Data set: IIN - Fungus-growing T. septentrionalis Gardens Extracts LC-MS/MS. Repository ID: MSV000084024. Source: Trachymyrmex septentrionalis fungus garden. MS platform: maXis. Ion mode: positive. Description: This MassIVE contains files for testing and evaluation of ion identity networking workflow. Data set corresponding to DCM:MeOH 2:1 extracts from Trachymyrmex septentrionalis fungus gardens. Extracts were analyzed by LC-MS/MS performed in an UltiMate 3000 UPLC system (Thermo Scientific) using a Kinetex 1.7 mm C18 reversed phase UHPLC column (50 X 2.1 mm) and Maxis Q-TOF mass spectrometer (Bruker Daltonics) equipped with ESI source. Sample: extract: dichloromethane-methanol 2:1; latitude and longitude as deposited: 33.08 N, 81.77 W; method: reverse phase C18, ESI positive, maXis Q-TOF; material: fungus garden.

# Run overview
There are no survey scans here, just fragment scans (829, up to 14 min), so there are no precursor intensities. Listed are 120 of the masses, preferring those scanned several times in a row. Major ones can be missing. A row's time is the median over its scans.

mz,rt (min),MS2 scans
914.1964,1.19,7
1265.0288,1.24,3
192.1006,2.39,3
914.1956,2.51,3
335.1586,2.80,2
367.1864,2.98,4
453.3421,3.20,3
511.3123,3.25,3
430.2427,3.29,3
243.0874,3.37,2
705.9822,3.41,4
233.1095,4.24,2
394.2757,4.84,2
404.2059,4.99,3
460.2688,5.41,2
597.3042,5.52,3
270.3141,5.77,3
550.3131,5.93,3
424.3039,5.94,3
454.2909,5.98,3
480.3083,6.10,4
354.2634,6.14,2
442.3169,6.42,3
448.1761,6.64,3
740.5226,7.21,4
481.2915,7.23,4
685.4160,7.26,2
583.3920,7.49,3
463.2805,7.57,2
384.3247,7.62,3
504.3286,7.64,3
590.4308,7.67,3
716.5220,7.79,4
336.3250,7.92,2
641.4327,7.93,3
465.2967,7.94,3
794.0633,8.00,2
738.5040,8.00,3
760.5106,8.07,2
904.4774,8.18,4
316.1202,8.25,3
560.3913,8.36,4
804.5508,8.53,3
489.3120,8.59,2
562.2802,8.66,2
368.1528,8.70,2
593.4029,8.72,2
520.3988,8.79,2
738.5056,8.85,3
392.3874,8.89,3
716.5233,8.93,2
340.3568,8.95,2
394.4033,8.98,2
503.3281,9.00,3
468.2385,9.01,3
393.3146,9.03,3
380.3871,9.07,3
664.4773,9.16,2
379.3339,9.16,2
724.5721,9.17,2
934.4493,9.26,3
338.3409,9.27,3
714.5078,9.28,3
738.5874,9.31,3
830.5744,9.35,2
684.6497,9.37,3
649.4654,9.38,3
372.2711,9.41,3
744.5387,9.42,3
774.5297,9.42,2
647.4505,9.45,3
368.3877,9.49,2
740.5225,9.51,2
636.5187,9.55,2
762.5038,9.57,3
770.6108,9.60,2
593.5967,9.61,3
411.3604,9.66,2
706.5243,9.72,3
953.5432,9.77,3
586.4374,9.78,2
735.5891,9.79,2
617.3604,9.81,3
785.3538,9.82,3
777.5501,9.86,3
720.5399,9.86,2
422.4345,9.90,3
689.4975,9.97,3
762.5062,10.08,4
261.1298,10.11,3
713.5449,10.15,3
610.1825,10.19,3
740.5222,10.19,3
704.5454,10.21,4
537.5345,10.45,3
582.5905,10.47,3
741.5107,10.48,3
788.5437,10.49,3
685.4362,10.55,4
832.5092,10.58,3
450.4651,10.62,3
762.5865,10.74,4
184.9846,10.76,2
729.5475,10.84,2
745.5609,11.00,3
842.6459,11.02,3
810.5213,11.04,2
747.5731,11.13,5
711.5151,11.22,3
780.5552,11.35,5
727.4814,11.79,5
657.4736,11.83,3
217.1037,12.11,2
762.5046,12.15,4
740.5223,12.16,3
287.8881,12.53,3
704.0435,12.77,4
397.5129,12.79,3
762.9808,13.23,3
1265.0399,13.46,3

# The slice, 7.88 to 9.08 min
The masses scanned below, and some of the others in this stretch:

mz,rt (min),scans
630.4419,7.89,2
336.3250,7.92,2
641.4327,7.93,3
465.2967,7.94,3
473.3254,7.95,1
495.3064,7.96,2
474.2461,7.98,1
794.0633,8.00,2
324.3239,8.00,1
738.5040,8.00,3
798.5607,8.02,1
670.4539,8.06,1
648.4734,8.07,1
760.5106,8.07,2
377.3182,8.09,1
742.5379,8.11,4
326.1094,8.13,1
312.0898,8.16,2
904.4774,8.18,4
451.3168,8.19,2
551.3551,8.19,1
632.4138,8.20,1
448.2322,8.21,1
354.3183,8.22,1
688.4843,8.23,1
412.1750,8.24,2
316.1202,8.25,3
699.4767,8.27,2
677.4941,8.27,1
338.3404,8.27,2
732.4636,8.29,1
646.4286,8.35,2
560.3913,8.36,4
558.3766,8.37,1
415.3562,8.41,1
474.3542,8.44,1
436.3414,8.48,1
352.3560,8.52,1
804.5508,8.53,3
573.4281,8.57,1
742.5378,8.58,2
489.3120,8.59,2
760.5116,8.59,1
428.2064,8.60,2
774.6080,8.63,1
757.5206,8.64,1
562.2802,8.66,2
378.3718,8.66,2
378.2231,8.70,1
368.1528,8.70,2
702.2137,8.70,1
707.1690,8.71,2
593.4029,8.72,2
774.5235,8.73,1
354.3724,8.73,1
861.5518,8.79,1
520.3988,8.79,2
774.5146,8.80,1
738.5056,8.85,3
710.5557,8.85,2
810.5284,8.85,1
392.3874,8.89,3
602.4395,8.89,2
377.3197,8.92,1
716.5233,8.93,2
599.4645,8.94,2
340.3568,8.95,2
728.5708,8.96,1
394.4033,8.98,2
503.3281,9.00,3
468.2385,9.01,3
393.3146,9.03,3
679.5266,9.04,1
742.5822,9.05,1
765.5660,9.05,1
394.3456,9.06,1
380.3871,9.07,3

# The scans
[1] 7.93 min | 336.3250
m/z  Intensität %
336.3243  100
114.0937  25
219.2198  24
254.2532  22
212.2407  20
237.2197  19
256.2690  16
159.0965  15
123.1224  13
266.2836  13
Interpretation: Tentative composition C22H42NO+. A better scan would help confirm this. Some main peaks are unassigned, so the spectrum may be mixed.

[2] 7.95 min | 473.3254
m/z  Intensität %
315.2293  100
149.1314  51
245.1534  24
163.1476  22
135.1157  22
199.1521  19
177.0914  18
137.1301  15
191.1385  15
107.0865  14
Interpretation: Tentative composition C29H45O5+.
Peak formulas, by exact mass:
m/z 107.0865 C8H11+
m/z 135.1157 C10H15+
m/z 149.1314 C11H17+
m/z 163.1476 C12H19+
m/z 177.0914 C11H13O2+
m/z 245.1534 C16H21O2+
m/z 315.2293 C21H31O2+

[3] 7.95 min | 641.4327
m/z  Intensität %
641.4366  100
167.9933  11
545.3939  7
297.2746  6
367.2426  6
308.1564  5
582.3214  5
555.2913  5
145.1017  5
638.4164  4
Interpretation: By mass alone: 145.1017 C11H13+. No formula scored well. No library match.

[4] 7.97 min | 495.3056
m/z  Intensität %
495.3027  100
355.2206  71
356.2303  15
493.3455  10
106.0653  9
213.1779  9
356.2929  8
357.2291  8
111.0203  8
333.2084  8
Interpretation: By mass alone: 106.0653 C7H8N+. No formula scored well. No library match.

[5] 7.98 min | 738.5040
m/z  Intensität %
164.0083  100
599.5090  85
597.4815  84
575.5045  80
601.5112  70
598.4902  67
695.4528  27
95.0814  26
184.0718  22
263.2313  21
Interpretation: Tentative composition C41H73NO8P+.
Peak formulas, by exact mass:
m/z 184.0718 C5H15NO4P+
m/z 575.5045 C37H67O4+

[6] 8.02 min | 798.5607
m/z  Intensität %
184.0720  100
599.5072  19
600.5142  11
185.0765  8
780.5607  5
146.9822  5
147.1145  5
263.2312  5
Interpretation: C44H81NO9P+; most likely C44H80NO9P as [M+H]+. No structure assigned.
Peak formulas, by exact mass:
m/z 184.0720 C5H15NO4P+

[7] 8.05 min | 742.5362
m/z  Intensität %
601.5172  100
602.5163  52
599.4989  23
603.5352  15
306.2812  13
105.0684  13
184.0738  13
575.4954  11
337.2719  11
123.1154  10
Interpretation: The ion is C41H77NO8P+. Likely class: Glycerophospholipids.
Peak formulas, by exact mass:
m/z 105.0684 C8H9+
m/z 123.1154 C9H15+
m/z 184.0738 C5H15NO4P+
m/z 306.2812 C20H36NO+
m/z 337.2719 C21H37O3+
m/z 601.5172 C39H69O4+
m/z 602.5163 C38H68NO4+
m/z 603.5352 C39H71O4+

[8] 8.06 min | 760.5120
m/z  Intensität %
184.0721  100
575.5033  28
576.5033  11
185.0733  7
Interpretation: C40H75NO10P+; most likely C40H74NO10P as [M+H]+. No structure assigned. Likely class: Glycerophospholipids.
Peak formulas, by exact mass:
m/z 184.0721 C5H15NO4P+
m/z 575.5033 C37H67O4+

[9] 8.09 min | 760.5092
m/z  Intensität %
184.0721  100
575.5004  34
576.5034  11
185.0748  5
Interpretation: Level 3: PS 34:2 | C40H74NO10P | [M+H]+.
Peak formulas, by exact mass:
m/z 575.5004 C37H67O4+

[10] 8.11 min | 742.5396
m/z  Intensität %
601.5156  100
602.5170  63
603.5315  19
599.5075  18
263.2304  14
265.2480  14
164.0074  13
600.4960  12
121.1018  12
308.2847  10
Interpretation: The ion is C41H77NO8P+. Likely class: Glycerophospholipids.
Peak formulas, by exact mass:
m/z 121.1018 C9H13+
m/z 599.5075 C39H67O4+
m/z 600.4960 C38H66NO4+
m/z 601.5156 C39H69O4+
m/z 602.5170 C38H68NO4+
m/z 603.5315 C39H71O4+

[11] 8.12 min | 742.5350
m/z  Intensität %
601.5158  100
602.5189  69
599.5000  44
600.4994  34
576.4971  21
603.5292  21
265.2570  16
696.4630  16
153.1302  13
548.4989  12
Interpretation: Fragments are those of a phosphatidylethanolamine. Mass fits PE 36:3, C41H76NO8P, as [M+H]+.
Peak formulas, by exact mass:
m/z 576.4971 C36H66NO4+
m/z 599.5000 C39H67O4+
m/z 600.4994 C38H66NO4+
m/z 601.5158 C39H69O4+

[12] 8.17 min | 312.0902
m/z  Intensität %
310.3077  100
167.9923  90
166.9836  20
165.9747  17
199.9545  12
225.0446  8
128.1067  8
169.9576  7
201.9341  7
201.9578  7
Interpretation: The ion is C15H22NS3+. A better scan would help confirm this. Some main peaks are unassigned, so the spectrum may be mixed.

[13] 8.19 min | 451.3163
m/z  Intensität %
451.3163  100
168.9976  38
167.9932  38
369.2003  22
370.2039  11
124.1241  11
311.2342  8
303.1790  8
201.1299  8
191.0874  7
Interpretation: The ion is C28H44NaO3+. Another ion of the same compound would help confirm this.

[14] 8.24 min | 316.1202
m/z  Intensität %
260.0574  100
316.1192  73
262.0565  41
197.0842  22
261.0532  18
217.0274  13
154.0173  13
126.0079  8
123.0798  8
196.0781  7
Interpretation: Tentatively Bumetrizole, Cc1cc(-n2nc3ccc(Cl)cc3n2)c(O)c(C(C)(C)C)c1 (C17H18ClN3O, [M+H]+).
Peak formulas, by exact mass:
m/z 123.0798 C8H11O+
m/z 154.0173 C6H5ClN3+
m/z 197.0842 C10H14ClN2+
m/z 260.0574 C13H11ClN3O+ loss of C4H8
m/z 316.1192 precursor
Candidates for C17H18ClN3O [M+H]+, with the chance of each:
0.61 Bumetrizole, Cc1cc(-n2nc3ccc(Cl)cc3n2)c(O)c(C(C)(C)C)c1
0.39 not listed

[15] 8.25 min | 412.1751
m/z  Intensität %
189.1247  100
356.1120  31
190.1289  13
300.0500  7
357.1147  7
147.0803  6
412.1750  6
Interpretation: Likely metal adduct ion.

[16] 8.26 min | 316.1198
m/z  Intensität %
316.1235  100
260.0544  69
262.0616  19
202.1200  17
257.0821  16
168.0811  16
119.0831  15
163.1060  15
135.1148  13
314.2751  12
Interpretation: The ion is C17H19ClN3O+. A better scan would help confirm this. Some main peaks are unassigned, so the spectrum may be mixed.

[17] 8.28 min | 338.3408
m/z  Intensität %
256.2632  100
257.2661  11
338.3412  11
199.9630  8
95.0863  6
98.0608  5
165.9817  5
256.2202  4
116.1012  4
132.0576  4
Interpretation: [M+H]+ of C22H43NO; probably N-cyclohexylhexadecanamide, CCCCCCCCCCCCCCCC(=O)NC1CCCCC1 or a near isomer. Likely class: Fatty Acyls. A better scan would help confirm this.
Peak formulas, by exact mass:
m/z 95.0863 C7H11+
m/z 98.0608 C5H8NO+
m/z 256.2632 C16H34NO+ loss of C6H10
m/z 338.3412 precursor

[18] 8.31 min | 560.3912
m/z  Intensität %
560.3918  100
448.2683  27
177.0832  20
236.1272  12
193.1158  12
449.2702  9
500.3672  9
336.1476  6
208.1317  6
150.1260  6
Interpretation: C31H55NNaO6+; most likely C31H55NO6 as [M+Na]+. No structure assigned. A better scan would help confirm this.
Peak formulas, by exact mass:
m/z 150.1260 C8H17NNa+
m/z 448.2683 C23H39NNaO6+
m/z 500.3672 C29H51NNaO4+ loss of C2H4O2

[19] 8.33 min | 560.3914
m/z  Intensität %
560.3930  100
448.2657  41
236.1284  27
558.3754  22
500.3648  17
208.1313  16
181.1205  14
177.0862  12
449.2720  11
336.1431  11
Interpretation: C31H55NNaO6+; most likely C31H55NO6 as [M+Na]+. No structure assigned. A better scan would help confirm this.
Peak formulas, by exact mass:
m/z 181.1205 C9H18NaO2+
m/z 236.1284 C13H18NO3+
m/z 336.1431 C15H23NNaO6+
m/z 448.2657 C23H39NNaO6+
m/z 560.3930 precursor

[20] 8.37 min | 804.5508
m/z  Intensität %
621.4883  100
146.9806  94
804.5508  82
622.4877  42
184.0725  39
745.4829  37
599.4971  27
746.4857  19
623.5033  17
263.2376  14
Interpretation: Tentatively the lipid PC 36:4 (C44H80NO8P, [M+Na]+).
Peak formulas, by exact mass:
m/z 146.9806 C2H5NaO4P+
m/z 263.2376 C18H31O+
m/z 745.4829 C41H71NaO8P+ loss of C3H9N
m/z 804.5508 precursor

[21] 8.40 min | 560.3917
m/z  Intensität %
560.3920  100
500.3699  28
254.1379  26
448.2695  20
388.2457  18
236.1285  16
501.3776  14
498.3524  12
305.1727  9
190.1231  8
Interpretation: C31H55NNaO6+; most likely C31H55NO6 as [M+Na]+. No structure assigned.
Peak formulas, by exact mass:
m/z 190.1231 C12H16NO+
m/z 236.1285 C13H18NO3+
m/z 388.2457 C21H35NNaO4+
m/z 448.2695 C23H39NNaO6+
m/z 498.3524 C29H49NNaO4+ loss of C2H6O2
m/z 500.3699 C29H51NNaO4+ loss of C2H4O2
m/z 560.3920 precursor

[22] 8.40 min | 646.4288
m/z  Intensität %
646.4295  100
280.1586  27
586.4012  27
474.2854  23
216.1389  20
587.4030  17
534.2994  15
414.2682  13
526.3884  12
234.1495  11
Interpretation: Tentative composition C35H61NNaO8+.
Peak formulas, by exact mass:
m/z 216.1389 C14H18NO+
m/z 234.1495 C14H20NO2+
m/z 474.2854 C25H41NNaO6+
m/z 534.2994 C27H45NNaO8+
m/z 646.4295 precursor

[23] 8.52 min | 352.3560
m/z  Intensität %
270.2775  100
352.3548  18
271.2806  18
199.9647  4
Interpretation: C23H46NO+; most likely C23H45NO as [M+H]+. No structure assigned.
Peak formulas, by exact mass:
m/z 270.2775 C17H36NO+ loss of C6H10
m/z 352.3548 precursor
Candidates for C23H45NO [M+H]+, with the chance of each:
0.25 N-cyclohexylheptadecanamide, CCCCCCCCCCCCCCCCC(=O)NC1CCCCC1
0.04 CCCCCCCCCCCCCCCC(=O)N(C)C1CCCCC1 (in silico)
0.71 not listed

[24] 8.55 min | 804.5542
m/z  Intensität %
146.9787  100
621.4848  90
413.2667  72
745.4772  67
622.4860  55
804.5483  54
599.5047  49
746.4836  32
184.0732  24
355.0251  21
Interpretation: Tentative composition C46H79NO8P+. Likely class: Glycerophospholipids.
Peak formulas, by exact mass:
m/z 184.0732 C5H15NO4P+
m/z 599.5047 C39H67O4+
m/z 622.4860 C40H64NO4+
m/z 745.4772 C43H70O8P+ loss of C3H9N
m/z 804.5483 precursor

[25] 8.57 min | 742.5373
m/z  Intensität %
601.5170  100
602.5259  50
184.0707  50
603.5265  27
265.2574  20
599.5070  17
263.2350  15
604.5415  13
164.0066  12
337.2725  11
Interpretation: The ion is C41H77NO8P+.
Peak formulas, by exact mass:
m/z 263.2350 C18H31O+
m/z 337.2725 C21H37O3+
m/z 599.5070 C39H67O4+
m/z 601.5170 C39H69O4+
m/z 602.5259 C35H73NO4P+

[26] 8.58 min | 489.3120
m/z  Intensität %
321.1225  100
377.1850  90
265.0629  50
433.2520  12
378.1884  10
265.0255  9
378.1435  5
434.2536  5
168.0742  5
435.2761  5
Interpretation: C29H46O4P+; most likely C29H45O4P as [M+H]+. No structure assigned. Likely class: Organic phosphoric acids and derivatives.
Peak formulas, by exact mass:
m/z 321.1225 C17H22O4P+
m/z 377.1850 C21H30O4P+
m/z 433.2520 C25H38O4P+ loss of C4H8

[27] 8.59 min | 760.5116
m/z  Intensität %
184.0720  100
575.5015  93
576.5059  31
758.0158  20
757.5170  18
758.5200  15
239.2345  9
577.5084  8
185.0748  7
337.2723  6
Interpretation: Fragments are those of a phosphatidylserine. Mass fits PS 34:2, C40H74NO10P, as [M+H]+.
Peak formulas, by exact mass:
m/z 337.2723 C21H37O3+
m/z 575.5015 C37H67O4+

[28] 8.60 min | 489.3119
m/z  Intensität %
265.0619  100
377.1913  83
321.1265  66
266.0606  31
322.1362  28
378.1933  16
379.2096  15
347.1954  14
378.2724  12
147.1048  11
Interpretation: The ion is C29H46O4P+. A better scan would help confirm this.

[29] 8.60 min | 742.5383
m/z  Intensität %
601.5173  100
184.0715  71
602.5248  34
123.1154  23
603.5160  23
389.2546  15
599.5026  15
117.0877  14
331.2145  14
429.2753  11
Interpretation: The ion is C41H77NO8P+. Likely class: Glycerophospholipids.
Peak formulas, by exact mass:
m/z 123.1154 C9H15+
m/z 429.2753 C23H42O5P+
m/z 599.5026 C39H67O4+
m/z 601.5173 C39H69O4+
m/z 602.5248 C35H73NO4P+

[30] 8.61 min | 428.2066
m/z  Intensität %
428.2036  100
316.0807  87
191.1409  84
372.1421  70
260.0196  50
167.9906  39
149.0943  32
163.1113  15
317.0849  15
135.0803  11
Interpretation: C25H34NOS2+; most likely C25H33NOS2 as [M+H]+. No structure assigned. Likely class: Benzothiazoles.
Peak formulas, by exact mass:
m/z 135.0803 C9H11O+
m/z 163.1113 C11H15O+
m/z 260.0196 C13H10NOS2+
m/z 316.0807 C17H18NOS2+
m/z 372.1421 C21H26NOS2+ loss of C4H8
m/z 428.2036 precursor

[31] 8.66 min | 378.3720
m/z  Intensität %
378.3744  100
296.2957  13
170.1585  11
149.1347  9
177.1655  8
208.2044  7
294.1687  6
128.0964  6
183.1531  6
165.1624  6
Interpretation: Tentative composition C25H48NO+.

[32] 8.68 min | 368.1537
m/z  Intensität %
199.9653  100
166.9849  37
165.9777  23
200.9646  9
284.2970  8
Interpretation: Tentative composition C19H30NS3+. Some main peaks are unassigned, so the spectrum may be mixed.

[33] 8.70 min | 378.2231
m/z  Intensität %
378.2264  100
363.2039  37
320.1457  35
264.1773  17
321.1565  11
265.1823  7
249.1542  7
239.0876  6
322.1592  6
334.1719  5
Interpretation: C25H32NS+; most likely C25H31NS as [M+H]+. No structure assigned. A better scan would help confirm this.
Peak formulas, by exact mass:
m/z 239.0876 C16H15S+
m/z 264.1773 C16H26NS+
m/z 320.1457 C21H22NS+ loss of C4H10
m/z 378.2264 precursor

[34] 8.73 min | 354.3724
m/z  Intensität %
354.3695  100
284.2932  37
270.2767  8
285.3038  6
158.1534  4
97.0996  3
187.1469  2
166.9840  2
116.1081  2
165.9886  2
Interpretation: C23H48NO+; most likely C23H47NO as [M+H]+. No structure assigned.
Peak formulas, by exact mass:
m/z 116.1081 C6H14NO+
m/z 158.1534 C9H20NO+
m/z 270.2767 C17H36NO+ loss of C6H12
m/z 284.2932 C18H38NO+ loss of C5H10
m/z 354.3695 precursor

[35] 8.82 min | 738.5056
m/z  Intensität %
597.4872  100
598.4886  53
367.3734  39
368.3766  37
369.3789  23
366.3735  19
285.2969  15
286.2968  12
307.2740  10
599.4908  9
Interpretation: [M+H]+ of PE 36:5, C41H72NO8P (rule-based lipid annotation). Sum composition; the individual chains are not resolved.
Peak formulas, by exact mass:
m/z 366.3735 C24H48NO+
m/z 597.4872 C39H65O4+

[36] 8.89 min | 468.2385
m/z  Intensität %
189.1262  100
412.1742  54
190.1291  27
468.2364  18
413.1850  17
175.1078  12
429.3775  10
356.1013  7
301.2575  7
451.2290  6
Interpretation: Tentative composition C27H34NO6+.
Peak formulas, by exact mass:
m/z 189.1262 C13H17O+
m/z 412.1742 C23H26NO6+ loss of C4H8
m/z 468.2364 precursor

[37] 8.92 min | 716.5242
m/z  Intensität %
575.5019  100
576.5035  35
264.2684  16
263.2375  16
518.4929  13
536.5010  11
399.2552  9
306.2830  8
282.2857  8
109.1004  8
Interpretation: PE 34:2, C39H74NO8P, [M+H]+; phosphatidylethanolamine by its class-specific fragments.
Peak formulas, by exact mass:
m/z 109.1004 C8H13+
m/z 263.2375 C18H31O+
m/z 264.2684 C18H34N+
m/z 518.4929 C34H64NO2+
m/z 536.5010 C34H66NO3+
m/z 575.5019 C37H67O4+

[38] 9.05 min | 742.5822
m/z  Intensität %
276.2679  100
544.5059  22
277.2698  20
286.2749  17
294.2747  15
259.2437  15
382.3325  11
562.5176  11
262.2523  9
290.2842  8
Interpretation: [M+H]+ of HexCer 36:2;O3, C42H79NO9.
Peak formulas, by exact mass:
m/z 259.2437 C19H31+
m/z 262.2523 C18H32N+
m/z 276.2679 C19H34N+
m/z 286.2749 C17H36NO2+
m/z 290.2842 C20H36N+
m/z 382.3325 C23H44NO3+
m/z 544.5059 C36H66NO2+
m/z 562.5176 C36H68NO3+

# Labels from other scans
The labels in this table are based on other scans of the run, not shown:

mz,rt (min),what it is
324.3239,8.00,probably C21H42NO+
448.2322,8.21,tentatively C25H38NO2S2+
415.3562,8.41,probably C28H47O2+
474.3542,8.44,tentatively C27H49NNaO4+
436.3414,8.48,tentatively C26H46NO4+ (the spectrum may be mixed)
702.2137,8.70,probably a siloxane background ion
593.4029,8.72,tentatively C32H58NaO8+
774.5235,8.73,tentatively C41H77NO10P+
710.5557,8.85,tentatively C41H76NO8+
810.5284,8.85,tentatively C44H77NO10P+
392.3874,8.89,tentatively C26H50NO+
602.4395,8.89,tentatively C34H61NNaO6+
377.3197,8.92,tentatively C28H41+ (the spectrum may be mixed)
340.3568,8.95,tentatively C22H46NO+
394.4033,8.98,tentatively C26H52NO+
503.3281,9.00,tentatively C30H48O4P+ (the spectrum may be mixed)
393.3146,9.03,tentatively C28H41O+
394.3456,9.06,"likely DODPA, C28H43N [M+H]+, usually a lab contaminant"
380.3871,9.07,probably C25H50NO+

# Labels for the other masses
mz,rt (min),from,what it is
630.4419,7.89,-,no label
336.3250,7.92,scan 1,tentatively C22H42NO+ (the spectrum may be mixed)
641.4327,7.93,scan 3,no label
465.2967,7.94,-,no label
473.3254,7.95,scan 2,tentatively C29H45O5+
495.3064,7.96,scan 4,no label
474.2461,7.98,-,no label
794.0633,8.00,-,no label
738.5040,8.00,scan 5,tentatively C41H73NO8P+
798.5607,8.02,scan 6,probably C44H80NO9P [M+H]+
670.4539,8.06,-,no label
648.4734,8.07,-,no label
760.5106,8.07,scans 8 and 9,"PS 34:2, C40H74NO10P [M+H]+"
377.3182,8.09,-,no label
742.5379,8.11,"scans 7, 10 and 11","PE 36:3, C41H76NO8P [M+H]+"
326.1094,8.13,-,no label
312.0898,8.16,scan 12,probably C15H22NS3+ (the spectrum may be mixed)
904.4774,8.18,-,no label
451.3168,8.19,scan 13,probably C28H44NaO3+
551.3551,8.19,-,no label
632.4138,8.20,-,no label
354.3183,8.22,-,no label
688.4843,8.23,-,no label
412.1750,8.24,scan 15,probably a metal adduct ion
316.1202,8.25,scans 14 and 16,"tentatively Bumetrizole, C17H18ClN3O [M+H]+, usually a lab contaminant"
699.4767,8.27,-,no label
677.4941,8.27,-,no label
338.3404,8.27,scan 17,"likely N-cyclohexylhexadecanamide or an isomer, C22H43NO [M+H]+, usually a lab contaminant"
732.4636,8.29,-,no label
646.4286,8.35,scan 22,tentatively C35H61NNaO8+
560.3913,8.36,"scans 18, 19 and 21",probably C31H55NO6 [M+Na]+
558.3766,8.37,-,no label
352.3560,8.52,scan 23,probably C23H45NO [M+H]+
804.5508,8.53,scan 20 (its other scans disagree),"tentatively PC 36:4, C44H80NO8P [M+Na]+"
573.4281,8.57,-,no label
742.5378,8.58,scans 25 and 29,C41H77NO8P+
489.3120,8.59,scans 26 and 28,probably C29H45O4P [M+H]+
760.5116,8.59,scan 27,"PS 34:2, C40H74NO10P [M+H]+"
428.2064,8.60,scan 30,probably C25H33NOS2 [M+H]+
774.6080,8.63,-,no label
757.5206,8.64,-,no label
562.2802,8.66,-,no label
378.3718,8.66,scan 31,tentatively C25H48NO+
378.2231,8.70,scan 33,probably C25H31NS [M+H]+
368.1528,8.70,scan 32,tentatively C19H30NS3+ (the spectrum may be mixed)
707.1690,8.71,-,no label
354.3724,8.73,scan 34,probably C23H47NO [M+H]+
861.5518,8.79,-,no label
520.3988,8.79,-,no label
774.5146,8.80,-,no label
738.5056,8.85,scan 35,"PE 36:5, C41H72NO8P [M+H]+"
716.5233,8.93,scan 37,"PE 34:2, C39H74NO8P [M+H]+"
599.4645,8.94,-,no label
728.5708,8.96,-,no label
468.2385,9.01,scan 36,tentatively C27H34NO6+
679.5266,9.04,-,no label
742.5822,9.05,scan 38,"HexCer 36:2;O3, C42H79NO9 [M+H]+"
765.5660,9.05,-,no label